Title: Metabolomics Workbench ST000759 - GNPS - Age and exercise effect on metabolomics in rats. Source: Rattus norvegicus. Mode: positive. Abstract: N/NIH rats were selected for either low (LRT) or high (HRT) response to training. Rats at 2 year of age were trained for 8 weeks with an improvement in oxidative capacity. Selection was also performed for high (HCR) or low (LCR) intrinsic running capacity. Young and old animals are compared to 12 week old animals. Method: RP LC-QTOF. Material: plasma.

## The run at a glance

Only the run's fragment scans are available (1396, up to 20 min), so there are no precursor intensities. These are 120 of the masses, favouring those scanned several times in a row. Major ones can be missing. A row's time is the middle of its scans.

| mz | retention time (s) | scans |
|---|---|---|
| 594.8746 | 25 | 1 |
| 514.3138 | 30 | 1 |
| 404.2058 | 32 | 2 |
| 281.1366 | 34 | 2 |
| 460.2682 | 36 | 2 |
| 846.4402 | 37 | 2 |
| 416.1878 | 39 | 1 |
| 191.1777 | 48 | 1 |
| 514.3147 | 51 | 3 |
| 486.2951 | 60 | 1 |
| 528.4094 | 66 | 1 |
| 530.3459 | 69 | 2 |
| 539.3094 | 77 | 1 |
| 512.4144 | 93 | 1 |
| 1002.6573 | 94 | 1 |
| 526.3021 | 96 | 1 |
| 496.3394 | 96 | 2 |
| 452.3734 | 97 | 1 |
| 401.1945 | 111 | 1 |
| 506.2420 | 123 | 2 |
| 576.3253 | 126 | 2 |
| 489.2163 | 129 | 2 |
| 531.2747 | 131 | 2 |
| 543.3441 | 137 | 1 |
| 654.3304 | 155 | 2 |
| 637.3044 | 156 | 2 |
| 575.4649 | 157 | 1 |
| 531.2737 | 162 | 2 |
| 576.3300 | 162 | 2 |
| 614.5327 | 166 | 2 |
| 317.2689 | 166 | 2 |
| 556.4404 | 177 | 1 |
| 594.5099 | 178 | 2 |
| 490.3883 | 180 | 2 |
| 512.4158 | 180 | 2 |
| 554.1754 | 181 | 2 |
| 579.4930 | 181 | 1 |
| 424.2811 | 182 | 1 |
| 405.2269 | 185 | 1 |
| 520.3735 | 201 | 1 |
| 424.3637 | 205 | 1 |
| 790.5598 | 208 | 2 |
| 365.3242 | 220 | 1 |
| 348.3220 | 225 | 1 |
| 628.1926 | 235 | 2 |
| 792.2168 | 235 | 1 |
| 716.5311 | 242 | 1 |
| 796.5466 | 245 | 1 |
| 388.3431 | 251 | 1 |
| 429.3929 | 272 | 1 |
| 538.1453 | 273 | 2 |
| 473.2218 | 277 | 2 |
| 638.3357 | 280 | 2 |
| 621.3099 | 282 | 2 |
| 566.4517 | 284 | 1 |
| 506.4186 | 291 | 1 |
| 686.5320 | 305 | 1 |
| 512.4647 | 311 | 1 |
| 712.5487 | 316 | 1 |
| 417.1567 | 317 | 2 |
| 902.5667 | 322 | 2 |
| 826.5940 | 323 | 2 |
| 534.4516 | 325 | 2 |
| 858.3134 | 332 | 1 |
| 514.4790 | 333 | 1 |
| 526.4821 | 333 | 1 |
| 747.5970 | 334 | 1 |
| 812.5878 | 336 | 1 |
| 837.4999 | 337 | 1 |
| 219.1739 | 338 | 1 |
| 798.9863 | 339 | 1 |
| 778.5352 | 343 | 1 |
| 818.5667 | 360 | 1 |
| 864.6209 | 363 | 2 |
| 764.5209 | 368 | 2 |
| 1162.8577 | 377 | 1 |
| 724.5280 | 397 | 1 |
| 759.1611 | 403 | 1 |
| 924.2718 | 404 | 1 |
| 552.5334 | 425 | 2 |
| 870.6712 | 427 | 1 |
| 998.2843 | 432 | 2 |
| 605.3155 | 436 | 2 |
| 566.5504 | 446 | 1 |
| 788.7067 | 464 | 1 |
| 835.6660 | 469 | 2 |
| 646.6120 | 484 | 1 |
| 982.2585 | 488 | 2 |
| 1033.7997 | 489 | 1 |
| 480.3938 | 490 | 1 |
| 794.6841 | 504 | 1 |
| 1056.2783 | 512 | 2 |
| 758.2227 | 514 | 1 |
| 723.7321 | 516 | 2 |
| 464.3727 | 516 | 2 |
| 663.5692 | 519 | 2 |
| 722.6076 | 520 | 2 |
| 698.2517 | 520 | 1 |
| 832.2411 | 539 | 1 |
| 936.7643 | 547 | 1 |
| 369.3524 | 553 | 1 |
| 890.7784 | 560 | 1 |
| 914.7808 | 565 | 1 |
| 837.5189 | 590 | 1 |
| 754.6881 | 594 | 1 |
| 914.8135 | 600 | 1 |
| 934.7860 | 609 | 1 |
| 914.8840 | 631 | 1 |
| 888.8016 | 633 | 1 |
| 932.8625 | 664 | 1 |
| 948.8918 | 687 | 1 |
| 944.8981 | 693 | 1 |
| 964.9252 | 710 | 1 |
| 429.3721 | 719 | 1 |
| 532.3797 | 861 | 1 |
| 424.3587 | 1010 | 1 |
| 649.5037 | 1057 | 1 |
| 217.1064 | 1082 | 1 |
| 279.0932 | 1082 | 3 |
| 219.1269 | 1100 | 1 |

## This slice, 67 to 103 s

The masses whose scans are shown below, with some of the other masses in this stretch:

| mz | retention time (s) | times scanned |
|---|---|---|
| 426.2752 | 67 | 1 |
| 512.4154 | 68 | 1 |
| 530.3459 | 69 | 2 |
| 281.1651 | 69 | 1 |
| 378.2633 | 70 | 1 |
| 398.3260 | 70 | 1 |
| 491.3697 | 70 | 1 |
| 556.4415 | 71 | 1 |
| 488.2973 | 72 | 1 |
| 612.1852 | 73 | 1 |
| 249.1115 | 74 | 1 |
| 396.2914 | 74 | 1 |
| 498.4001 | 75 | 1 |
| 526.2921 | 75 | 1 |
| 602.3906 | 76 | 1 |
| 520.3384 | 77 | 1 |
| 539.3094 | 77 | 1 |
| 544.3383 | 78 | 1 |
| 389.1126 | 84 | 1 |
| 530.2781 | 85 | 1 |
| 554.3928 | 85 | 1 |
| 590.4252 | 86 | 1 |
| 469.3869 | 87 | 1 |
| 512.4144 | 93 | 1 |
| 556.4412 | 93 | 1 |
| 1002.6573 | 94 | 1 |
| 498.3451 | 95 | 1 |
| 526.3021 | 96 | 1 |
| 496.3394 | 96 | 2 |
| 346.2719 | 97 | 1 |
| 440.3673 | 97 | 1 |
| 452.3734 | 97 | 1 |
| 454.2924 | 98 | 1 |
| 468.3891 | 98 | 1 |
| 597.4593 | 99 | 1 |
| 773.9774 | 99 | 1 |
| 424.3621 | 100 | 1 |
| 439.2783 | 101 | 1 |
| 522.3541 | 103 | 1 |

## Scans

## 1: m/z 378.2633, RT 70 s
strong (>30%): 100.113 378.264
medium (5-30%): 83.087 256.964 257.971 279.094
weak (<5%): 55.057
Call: Ion C22H36NO4+, likely [M+H]+ of C22H35NO4; structure open. (p = 0.94). Likely class: Benzene and substituted derivatives.
Annotated peaks: 83.087: C6H11+ | 100.113: C6H14N+ | 378.264: C22H36NO4+ precursor

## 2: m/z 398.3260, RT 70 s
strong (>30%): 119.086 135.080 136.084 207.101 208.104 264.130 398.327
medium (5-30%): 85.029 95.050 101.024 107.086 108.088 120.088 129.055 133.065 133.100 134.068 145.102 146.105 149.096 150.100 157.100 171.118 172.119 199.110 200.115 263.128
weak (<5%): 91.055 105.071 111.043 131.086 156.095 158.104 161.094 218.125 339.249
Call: Ion formula probably C23H44NO4+.

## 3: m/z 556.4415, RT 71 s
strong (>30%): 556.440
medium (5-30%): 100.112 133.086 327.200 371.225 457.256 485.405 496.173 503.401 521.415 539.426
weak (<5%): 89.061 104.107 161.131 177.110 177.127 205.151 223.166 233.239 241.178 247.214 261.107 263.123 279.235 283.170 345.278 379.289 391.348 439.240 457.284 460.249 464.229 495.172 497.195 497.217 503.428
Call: Ion C28H62NO9+, likely [M+NH4]+ of C28H58O9; structure open.

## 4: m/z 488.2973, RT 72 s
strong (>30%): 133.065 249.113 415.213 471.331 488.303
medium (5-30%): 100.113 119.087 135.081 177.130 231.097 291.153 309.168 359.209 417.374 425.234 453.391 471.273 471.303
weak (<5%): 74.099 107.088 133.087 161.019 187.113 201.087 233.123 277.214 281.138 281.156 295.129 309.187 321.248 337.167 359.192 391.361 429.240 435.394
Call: Ion formula probably C28H42NO6+. (p = 0.67).
Annotated peaks: 133.065: C9H9O+ | 135.081: C9H11O+ | 187.113: C13H15O+ | 249.113: C14H17O4+ | 309.187: C21H25O2+ | 359.209: C21H29NO4+• | 415.213: C24H31O6+ loss of C4H11N | 425.234: C26H33O5+ | 471.273: C28H39O6+ loss of NH3 | 488.303: C28H42NO6+ precursor

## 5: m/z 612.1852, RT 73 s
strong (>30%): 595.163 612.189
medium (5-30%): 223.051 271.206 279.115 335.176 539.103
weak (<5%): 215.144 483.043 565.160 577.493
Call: Mass differences fit NH3 to 595.163. Ranked ion formulas (unconfirmed): C22H34N3O17+, score 0.09. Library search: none.

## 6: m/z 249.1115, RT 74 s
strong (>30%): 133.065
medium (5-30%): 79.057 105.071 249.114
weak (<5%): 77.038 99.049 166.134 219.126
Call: Ion formula C14H17O4+; adduct and structure open. (p = 1.00).
Annotated peaks: 77.038: C6H5+ | 105.071: C8H9+ | 133.065: C9H9O+ | 249.114: C14H17O4+ precursor

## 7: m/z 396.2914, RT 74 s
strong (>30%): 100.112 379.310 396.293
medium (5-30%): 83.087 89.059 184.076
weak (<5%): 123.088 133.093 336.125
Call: Small ions: 100.112 C6H14N+, 89.059 C4H9O2+. Formula: undetermined. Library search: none.

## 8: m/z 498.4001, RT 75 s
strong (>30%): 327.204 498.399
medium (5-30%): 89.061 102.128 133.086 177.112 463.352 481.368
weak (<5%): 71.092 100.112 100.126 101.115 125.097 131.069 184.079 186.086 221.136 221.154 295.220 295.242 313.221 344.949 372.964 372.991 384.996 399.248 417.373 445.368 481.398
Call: Ion C25H56NO8+, likely [M+NH4]+ of C25H52O8; structure open. (p = 0.93). Likely class: Organooxygen compounds.
Annotated peaks: 89.061: C4H9O2+ | 133.086: C6H13O3+ | 177.112: C8H17O4+ | 327.204: C14H31O8+ | 498.399: C25H56NO8+ precursor

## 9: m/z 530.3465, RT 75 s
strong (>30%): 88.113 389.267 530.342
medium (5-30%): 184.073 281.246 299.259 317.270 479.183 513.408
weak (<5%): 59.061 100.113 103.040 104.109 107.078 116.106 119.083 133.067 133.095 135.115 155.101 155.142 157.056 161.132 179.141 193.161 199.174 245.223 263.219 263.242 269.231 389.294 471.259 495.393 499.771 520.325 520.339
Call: Small ions: 161.132 C12H17+, 103.040 C4H7O3+, 100.113 C6H14N+, 88.113 C5H14N+, 59.061 C2H7N2+. Formula: undetermined. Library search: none.

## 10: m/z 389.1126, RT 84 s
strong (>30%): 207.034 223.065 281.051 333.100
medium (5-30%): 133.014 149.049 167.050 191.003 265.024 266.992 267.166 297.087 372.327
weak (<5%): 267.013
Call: Reads as siloxane background ion. (p = 0.95)

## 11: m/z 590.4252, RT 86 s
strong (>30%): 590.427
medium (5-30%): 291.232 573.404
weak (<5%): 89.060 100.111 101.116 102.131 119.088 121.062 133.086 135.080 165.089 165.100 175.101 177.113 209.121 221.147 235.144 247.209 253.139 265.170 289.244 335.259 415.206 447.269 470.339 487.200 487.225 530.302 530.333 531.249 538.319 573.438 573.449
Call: Tentatively CCCCCCCCCc1ccc(OCCOCCOCCOCCOCCOCCOCCOCCO)cc1 (C31H56O9, [M+NH4]+). This scan alone may not settle the call. (p = 0.54).
Annotated peaks: 291.232: C19H31O2+ | 573.404: C31H57O9+ loss of NH3 | 590.427: C31H60NO9+ precursor
Possible structures for C31H56O9 [M+NH4]+ (probability): CCCCCCCCCc1ccc(OCCOCCOCCOCCOCCOCCOCCOCCO)cc1, p=0.54 | CCCCC(CCCC)c1ccc(OCCOCCOCCOCCOCCOCCOCCOCCO)cc1, p=0.03 | not listed, p=0.43

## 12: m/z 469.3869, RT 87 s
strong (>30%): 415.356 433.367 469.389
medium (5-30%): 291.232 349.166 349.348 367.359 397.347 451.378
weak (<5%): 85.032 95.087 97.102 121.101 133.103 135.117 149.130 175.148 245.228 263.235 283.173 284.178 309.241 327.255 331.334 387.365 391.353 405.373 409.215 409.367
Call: Ion C28H53O5+, likely [M+H]+ of C28H52O5; structure open. (p = 0.87).
Annotated peaks: 309.241: C19H33O3+ | 349.348: C24H45O+ | 367.359: C24H47O2+ | 397.347: C28H45O+ | 405.373: C27H49O2+ loss of CH2O2 + H2O | 415.356: C28H47O2+ loss of 3 H2O | 433.367: C28H49O3+ loss of 2 H2O | 451.378: C28H51O4+ loss of H2O | 469.389: C28H53O5+ precursor

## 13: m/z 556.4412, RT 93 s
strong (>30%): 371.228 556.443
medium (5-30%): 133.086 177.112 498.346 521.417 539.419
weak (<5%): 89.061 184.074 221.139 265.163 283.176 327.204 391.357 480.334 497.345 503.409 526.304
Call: [M+NH4]+ of C28H58O9; a weak lead is Octaethylene glycol monododecyl ether, CCCCCCCCCCCCOCCOCCOCCOCCOCCOCCOCCOCCO or something close to it. (p = 0.60). Likely class: Organooxygen compounds.
Annotated peaks: 133.086: C6H13O3+ | 177.112: C8H17O4+ | 327.204: C14H31O8+ | 371.228: C16H35O9+ | 539.419: C28H59O9+ loss of NH3 | 556.443: C28H62NO9+ precursor

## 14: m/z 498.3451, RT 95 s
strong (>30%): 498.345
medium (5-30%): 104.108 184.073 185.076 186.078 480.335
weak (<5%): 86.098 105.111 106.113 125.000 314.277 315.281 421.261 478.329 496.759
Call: Ion formula probably C24H51NO7P+. What was isolated is the M+2 isotope of that ion.

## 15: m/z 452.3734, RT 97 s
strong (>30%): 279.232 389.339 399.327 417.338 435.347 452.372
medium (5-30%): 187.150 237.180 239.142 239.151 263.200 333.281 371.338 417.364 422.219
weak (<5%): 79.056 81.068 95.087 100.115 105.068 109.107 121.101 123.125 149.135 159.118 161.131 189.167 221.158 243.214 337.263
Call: Mass differences fit NH3 to 435.347, H2O + NH3 to 417.338. Formula: undetermined. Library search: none.

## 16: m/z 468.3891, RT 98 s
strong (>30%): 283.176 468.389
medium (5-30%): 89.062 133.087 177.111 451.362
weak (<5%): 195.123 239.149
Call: [M+NH4]+ of C24H50O7; a weak lead is Hexaethylene glycol monododecyl ether, CCCCCCCCCCCCOCCOCCOCCOCCOCCOCCO or something close to it. (p = 0.51). Likely class: Organooxygen compounds.
Annotated peaks: 283.176: C12H27O7+ | 451.362: C24H51O7+ loss of NH3 | 468.389: C24H54NO7+ precursor
Possible structures for C24H50O7 [M+NH4]+ (probability): Hexaethylene glycol monododecyl ether, CCCCCCCCCCCCOCCOCCOCCOCCOCCOCCO, p=0.27 | CCCCCCCCCCC(C)OCCOCCOCCOCCOCCOCCO (in silico), p=0.04 | CCCCCCCC(CCCC)OCCOCCOCCOCCOCCOCCO, p=0.03 | not listed, p=0.66

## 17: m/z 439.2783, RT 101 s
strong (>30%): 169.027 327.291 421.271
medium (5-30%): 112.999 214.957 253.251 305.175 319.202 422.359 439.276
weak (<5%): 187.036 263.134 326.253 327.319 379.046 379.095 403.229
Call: Ion C21H44O7P+, likely [M+H]+ of C21H43O7P; structure open. (p = 0.74).
Annotated peaks: 169.027: C4H10O5P+ | 327.291: C20H39O3+ | 421.271: C21H42O6P+ loss of H2O
Possible structures for C21H43O7P [M+H]+ (probability): CCCCCCCCCCCCCCCCC(=O)OCC(O)COP(=O)(O)OC (in silico), p=0.17 | not listed, p=0.83

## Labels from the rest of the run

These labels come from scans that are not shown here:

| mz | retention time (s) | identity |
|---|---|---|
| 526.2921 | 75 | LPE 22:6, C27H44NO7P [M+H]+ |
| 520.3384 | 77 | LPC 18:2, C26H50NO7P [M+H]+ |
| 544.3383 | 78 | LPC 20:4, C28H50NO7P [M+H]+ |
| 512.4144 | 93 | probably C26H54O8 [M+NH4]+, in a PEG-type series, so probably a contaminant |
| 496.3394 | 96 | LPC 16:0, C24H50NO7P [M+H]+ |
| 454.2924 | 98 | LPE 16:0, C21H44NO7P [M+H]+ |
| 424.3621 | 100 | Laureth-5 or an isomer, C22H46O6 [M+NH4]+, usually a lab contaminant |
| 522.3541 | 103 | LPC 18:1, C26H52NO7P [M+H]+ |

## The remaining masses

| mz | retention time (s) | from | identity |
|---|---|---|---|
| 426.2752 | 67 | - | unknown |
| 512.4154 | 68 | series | likely a PEG-type polymer or detergent, one of a series with steps of C2H4O |
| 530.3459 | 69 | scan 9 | unknown |
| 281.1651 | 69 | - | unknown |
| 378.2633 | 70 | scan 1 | probably C22H35NO4 [M+H]+ |
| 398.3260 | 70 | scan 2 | tentatively C23H44NO4+ |
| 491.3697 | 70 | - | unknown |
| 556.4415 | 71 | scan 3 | probably C28H58O9 [M+NH4]+, in a PEG-type series, so probably a contaminant |
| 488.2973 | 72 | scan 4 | tentatively C28H42NO6+ |
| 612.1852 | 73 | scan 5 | unknown |
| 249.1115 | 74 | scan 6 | C14H17O4+ |
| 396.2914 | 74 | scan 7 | unknown |
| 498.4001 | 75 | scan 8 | probably C25H52O8 [M+NH4]+ |
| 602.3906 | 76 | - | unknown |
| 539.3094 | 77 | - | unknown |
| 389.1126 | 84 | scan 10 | probably a siloxane background ion |
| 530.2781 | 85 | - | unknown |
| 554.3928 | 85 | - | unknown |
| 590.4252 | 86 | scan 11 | tentatively CCCCCCCCCc1ccc(OCCOCCOCCOCCOCCOCCOCCOCCO)cc1, C31H56O9 [M+NH4]+, usually a lab contaminant |
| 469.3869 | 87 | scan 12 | probably C28H52O5 [M+H]+ |
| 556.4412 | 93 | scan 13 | tentatively Octaethylene glycol monododecyl ether or an isomer, C28H58O9 [M+NH4]+, usually a lab contaminant |
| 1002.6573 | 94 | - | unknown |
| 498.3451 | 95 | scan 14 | perhaps an isotope peak of C24H51NO7P+ |
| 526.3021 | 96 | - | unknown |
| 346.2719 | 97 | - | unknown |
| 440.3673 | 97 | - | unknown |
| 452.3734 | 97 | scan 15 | unknown |
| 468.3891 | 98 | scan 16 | tentatively Hexaethylene glycol monododecyl ether or an isomer, C24H50O7 [M+NH4]+, usually a lab contaminant |
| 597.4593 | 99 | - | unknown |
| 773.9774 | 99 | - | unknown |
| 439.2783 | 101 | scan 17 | probably C21H43O7P [M+H]+ |